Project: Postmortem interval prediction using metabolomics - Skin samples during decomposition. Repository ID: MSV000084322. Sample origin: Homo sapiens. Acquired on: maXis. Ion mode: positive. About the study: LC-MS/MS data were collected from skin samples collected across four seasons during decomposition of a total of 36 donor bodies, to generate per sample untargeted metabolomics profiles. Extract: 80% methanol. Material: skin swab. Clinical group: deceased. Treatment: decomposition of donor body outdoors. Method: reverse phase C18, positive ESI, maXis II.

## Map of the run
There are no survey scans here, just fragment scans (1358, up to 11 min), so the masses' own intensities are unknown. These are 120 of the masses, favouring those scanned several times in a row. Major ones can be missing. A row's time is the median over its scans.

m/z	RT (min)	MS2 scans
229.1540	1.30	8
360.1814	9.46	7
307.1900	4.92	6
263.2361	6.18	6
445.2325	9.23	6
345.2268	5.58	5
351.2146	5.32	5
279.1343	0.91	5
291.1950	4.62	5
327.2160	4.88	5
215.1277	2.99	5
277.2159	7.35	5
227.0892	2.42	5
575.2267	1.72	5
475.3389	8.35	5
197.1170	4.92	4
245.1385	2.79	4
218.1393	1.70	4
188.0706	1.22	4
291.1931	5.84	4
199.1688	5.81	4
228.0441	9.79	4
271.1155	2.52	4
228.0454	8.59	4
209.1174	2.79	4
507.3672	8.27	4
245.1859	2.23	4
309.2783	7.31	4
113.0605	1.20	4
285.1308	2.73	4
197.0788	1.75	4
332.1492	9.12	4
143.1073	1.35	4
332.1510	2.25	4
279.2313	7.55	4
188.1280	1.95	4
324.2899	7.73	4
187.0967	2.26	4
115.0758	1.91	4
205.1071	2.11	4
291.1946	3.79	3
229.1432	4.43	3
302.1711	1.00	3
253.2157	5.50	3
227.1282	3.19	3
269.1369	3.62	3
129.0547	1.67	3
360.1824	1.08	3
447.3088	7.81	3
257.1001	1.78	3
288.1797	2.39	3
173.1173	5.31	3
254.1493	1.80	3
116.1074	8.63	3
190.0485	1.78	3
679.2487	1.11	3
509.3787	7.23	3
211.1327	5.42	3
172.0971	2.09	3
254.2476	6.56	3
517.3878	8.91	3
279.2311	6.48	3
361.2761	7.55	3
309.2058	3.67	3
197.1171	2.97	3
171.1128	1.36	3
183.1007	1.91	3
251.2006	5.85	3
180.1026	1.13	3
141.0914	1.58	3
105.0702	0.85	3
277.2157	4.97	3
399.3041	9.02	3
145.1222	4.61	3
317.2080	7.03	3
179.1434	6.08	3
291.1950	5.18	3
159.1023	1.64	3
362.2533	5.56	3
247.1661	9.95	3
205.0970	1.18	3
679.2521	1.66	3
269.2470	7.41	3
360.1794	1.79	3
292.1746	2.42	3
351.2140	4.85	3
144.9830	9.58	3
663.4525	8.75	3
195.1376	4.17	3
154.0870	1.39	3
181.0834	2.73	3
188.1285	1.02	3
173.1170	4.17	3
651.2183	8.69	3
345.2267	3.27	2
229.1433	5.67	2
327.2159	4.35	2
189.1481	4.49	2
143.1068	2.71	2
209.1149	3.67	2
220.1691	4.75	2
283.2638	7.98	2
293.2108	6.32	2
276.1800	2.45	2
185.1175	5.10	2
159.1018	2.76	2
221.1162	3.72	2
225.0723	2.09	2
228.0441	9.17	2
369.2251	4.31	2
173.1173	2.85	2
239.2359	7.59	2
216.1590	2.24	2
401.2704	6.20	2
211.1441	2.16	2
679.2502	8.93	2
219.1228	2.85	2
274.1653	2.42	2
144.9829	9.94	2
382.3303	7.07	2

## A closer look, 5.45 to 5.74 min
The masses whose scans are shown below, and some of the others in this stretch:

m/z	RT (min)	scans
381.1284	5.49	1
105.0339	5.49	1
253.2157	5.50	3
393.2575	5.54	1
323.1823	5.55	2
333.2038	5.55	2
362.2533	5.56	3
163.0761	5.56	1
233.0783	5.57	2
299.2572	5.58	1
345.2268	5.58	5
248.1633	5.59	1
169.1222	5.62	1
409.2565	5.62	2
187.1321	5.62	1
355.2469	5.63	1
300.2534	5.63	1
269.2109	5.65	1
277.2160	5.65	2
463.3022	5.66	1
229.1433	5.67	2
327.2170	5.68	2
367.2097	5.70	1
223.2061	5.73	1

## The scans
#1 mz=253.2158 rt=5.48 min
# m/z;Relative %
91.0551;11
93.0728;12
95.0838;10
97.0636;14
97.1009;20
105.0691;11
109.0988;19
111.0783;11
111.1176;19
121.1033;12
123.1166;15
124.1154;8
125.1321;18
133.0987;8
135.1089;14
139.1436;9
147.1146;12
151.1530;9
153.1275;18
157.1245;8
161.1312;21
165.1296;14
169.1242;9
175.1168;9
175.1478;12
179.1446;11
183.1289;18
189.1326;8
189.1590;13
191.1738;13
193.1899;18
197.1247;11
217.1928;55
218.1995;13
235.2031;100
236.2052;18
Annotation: Composition C16H29O2+; not identified further. This scan alone may not settle the call.

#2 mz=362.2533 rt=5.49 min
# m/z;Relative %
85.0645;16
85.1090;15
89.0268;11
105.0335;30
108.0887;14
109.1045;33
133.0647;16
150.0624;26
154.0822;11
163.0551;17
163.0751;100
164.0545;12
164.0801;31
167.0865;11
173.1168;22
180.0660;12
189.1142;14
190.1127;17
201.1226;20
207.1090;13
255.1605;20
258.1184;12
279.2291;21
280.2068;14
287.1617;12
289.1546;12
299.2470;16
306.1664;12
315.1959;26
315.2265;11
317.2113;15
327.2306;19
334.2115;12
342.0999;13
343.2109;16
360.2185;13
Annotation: Ion formula probably C18H36NO6+. The call may need more than this one scan.

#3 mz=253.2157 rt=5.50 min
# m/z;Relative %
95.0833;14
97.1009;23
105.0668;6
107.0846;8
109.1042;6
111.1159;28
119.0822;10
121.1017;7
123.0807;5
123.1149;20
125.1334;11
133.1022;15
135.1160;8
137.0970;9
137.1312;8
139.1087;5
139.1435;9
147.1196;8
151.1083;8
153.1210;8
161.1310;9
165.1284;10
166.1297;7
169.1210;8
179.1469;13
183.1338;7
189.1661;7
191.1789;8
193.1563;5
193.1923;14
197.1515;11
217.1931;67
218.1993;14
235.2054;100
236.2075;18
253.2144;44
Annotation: Composition C16H29O2+; not identified further. Estimated probability 0.99.
Peaks: 253.2144: C16H29O2+ precursor; 235.2054: C16H27O+ (H2O lost); 217.1931: C16H25+ (2 H2O lost); 197.1515: C12H21O2+ (C4H8 lost); 191.1789: C14H23+ (C2H6O2 lost); 169.1210: C10H17O2+ (C6H12 lost); 165.1284: C11H17O+ (C5H12O lost); 137.1312: C10H17+; 137.0970: C9H13O+; 135.1160: C10H15+; 133.1022: C10H13+; 125.1334: C9H17+; 123.0807: C8H11O+; 121.1017: C9H13+; 111.1159: C8H15+; 107.0846: C8H11+; 97.1009: C7H13+

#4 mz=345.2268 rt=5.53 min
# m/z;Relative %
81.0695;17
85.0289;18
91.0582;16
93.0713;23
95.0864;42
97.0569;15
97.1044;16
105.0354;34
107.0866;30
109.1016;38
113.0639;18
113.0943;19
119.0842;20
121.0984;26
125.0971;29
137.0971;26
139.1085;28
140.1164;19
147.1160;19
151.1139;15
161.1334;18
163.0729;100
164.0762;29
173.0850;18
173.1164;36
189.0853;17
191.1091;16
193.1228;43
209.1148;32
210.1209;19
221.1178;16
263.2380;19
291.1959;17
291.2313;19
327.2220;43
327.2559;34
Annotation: Ion formula probably C18H33O6+. This scan alone may not settle the call. Some main peaks are unassigned, so the spectrum may be mixed.

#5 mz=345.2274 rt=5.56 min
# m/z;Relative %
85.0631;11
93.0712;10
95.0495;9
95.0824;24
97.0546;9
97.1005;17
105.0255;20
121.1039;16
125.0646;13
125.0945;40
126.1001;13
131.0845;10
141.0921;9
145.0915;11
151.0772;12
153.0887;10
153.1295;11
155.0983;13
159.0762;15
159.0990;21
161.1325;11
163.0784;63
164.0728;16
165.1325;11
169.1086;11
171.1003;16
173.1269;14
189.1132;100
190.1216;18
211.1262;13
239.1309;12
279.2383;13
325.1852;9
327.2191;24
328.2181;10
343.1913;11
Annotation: Ion formula probably C18H33O6+. This scan alone may not settle the call. Some main peaks are unassigned, so the spectrum may be mixed.

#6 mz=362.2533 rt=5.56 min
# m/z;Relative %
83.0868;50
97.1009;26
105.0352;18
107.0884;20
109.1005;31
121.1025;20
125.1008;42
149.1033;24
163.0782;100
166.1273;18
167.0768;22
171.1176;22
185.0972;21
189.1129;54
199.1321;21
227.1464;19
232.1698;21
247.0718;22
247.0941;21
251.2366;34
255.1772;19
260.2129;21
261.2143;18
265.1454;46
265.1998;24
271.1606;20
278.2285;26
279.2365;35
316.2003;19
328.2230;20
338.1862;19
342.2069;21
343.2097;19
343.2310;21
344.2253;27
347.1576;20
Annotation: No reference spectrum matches. No confident formula. Low-mass fragments fit 121.1025 C9H13+, 97.1009 C7H13+, 83.0868 C6H11+.

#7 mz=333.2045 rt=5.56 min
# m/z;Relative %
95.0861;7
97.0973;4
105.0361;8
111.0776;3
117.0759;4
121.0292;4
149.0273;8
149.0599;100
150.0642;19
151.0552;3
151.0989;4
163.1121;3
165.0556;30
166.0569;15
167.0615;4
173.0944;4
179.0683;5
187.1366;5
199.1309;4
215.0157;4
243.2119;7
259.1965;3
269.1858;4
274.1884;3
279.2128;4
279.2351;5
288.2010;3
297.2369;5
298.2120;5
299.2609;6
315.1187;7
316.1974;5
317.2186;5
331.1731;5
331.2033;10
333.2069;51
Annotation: Ion formula probably C20H29O4+. Estimated probability 0.62.
Peaks: 333.2069: C20H29O4+ precursor; 243.2119: C18H27+ (C2H2O4 lost); 199.1309: C11H19O3+; 165.0556: C9H9O3+; 149.0599: C9H9O2+; 121.0292: C7H5O2+; 95.0861: C7H11+

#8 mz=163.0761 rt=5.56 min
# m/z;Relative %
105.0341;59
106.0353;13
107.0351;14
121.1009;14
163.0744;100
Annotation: Ion C10H11O2+, likely [M+H]+ of C10H10O2; structure open. Estimated probability 0.82.
Chance of each structure for C10H10O2 [M+H]+: 8% Allyl benzoate, C=CCOC(=O)c1ccccc1; 8% Benzoylacetone, CC(=O)CC(=O)c1ccccc1; 7% 1-(7-methoxycyclohepta-1,3,4,6-tetraen-1-yl)ethanone, COC1=CC=C=CC=C1C(C)=O; 4% 1-hexa-1,3,5-triynoxybutan-2-ol, C#CC#CC#COCC(O)CC; 73% other
Peaks: 163.0744: C10H11O2+ precursor; 105.0341: C7H5O+ (C3H6O lost)

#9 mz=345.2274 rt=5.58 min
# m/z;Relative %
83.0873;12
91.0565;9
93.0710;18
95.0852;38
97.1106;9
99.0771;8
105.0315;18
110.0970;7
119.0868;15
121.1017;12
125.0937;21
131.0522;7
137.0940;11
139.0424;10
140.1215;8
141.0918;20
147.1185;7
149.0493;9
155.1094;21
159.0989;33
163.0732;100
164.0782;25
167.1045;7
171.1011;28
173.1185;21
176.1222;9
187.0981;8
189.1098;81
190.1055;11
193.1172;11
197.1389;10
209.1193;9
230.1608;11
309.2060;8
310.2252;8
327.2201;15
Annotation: Ion formula probably C18H33O6+. This scan alone may not settle the call. Some main peaks are unassigned, so the spectrum may be mixed.

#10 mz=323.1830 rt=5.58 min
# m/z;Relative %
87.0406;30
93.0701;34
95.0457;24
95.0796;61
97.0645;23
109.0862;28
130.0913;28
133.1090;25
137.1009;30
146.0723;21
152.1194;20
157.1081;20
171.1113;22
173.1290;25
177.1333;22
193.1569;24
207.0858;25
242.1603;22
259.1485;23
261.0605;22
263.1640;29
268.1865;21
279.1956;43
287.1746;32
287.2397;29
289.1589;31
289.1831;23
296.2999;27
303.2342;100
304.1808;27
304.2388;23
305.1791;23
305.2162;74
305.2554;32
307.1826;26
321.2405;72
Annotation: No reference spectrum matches. No confident formula. Precursor loses CO2 to 279.1956, C2H4O2 to 263.1640.

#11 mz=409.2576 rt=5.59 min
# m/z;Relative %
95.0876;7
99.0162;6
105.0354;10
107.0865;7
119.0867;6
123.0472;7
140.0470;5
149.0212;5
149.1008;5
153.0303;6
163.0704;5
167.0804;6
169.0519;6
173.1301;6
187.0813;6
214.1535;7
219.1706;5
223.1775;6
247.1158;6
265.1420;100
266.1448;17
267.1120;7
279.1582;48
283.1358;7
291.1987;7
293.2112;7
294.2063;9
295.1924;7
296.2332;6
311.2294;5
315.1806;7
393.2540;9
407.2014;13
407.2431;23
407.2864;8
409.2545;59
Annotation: Ion formula probably C23H37O6+. This ion alone may not settle the call. Estimated probability 0.63.
Peaks: 409.2545: C23H37O6+ precursor; 315.1806: C16H27O6+ (C7H10 lost); 295.1924: C17H27O4+; 293.2112: C18H29O3+; 291.1987: C18H27O3+; 279.1582: C16H23O4+; 265.1420: C15H21O4+; 247.1158: C11H19O6+; 119.0867: C9H11+; 107.0865: C8H11+

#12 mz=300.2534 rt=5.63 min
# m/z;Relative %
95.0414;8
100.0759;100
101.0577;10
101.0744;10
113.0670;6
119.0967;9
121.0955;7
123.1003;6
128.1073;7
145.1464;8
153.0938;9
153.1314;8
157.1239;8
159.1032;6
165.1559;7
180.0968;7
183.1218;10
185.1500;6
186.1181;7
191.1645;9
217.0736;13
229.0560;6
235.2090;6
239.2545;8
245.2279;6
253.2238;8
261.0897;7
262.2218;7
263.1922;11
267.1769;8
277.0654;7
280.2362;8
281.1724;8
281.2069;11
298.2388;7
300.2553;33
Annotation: Ion formula probably C17H34NO3+. Estimated probability 0.57.
Peaks: 300.2553: C17H34NO3+ precursor; 191.1645: C10H23O3+; 159.1032: C8H15O3+; 157.1239: C9H17O2+; 128.1073: C7H14NO+; 100.0759: C5H10NO+

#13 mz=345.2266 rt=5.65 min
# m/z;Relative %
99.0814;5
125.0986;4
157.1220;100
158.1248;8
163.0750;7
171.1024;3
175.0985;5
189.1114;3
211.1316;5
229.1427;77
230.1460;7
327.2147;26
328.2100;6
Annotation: Ion formula probably C18H33O6+. Estimated probability 0.82. Class: Fatty Acyls.
Peaks: 327.2147: C18H31O5+ (H2O lost); 229.1427: C12H21O4+; 211.1316: C12H19O3+; 175.0985: C8H15O4+; 163.0750: C10H11O2+; 157.1220: C9H17O2+; 99.0814: C6H11O+

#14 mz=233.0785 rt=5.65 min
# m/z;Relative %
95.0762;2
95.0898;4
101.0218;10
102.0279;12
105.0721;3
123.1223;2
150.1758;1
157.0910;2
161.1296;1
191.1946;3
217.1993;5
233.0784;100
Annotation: Ion formula probably C11H14NaO4+. This ion alone may not settle the call.

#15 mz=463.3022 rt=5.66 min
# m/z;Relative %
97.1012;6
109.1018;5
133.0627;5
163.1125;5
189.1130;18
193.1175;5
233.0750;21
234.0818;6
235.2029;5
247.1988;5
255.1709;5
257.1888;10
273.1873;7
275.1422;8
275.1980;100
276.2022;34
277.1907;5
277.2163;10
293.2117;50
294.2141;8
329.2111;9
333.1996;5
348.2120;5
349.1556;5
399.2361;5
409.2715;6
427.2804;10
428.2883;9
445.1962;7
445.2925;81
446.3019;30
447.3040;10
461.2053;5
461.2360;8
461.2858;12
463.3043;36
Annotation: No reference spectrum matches. No confident formula. Precursor loses H2O to 445.2925, 2 H2O to 427.2804. Low-mass fragments fit 97.1012 C7H13+.

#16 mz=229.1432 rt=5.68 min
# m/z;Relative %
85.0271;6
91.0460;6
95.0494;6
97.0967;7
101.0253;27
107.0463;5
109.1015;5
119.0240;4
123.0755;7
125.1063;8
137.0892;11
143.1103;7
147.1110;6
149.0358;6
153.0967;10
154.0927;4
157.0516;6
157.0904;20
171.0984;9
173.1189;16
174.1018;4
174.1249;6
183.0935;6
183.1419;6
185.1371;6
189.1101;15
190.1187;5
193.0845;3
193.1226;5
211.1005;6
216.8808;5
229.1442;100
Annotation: Ion formula probably C12H21O4+. This ion alone may not settle the call.

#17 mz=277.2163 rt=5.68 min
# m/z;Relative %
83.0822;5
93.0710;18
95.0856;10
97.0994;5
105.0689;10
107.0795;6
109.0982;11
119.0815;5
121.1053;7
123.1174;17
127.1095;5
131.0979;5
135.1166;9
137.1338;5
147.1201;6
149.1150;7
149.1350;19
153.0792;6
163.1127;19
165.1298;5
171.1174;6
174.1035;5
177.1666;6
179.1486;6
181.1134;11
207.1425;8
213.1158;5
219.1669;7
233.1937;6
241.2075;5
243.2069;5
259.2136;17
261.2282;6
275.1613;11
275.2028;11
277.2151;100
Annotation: Ion formula probably C18H29O2+.

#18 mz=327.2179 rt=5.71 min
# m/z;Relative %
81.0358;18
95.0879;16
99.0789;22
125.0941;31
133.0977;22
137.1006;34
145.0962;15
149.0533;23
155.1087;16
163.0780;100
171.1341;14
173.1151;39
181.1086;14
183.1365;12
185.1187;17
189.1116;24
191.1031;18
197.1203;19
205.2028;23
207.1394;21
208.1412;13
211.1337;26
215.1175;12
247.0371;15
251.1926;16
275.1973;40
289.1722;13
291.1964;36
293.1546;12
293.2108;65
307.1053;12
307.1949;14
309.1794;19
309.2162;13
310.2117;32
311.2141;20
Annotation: Ion formula probably C18H31O5+. This scan alone may not settle the call. Some main peaks are unassigned, so the spectrum may be mixed.

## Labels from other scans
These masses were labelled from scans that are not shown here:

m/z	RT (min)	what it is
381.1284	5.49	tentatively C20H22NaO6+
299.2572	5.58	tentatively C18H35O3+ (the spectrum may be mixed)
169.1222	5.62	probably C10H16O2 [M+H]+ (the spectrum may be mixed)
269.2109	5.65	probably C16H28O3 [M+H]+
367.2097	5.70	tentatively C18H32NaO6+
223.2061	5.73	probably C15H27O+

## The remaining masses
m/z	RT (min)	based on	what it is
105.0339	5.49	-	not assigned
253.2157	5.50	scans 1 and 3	probably C16H29O2+
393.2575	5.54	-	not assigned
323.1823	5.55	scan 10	not assigned
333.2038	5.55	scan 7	tentatively C20H29O4+
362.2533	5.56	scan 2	tentatively C18H36NO6+
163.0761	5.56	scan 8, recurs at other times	probably C10H10O2 [M+H]+ (perhaps background, or a peak's tail)
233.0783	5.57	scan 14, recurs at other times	tentatively C11H14NaO4+ (perhaps background, or a peak's tail)
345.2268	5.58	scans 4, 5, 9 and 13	tentatively C18H33O6+ (the spectrum may be mixed)
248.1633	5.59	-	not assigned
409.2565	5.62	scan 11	tentatively C23H37O6+
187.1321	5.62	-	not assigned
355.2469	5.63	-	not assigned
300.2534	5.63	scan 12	tentatively C17H34NO3+
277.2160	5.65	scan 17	tentatively C18H29O2+
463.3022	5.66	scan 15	not assigned
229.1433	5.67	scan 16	tentatively C12H21O4+
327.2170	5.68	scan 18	tentatively C18H31O5+ (the spectrum may be mixed)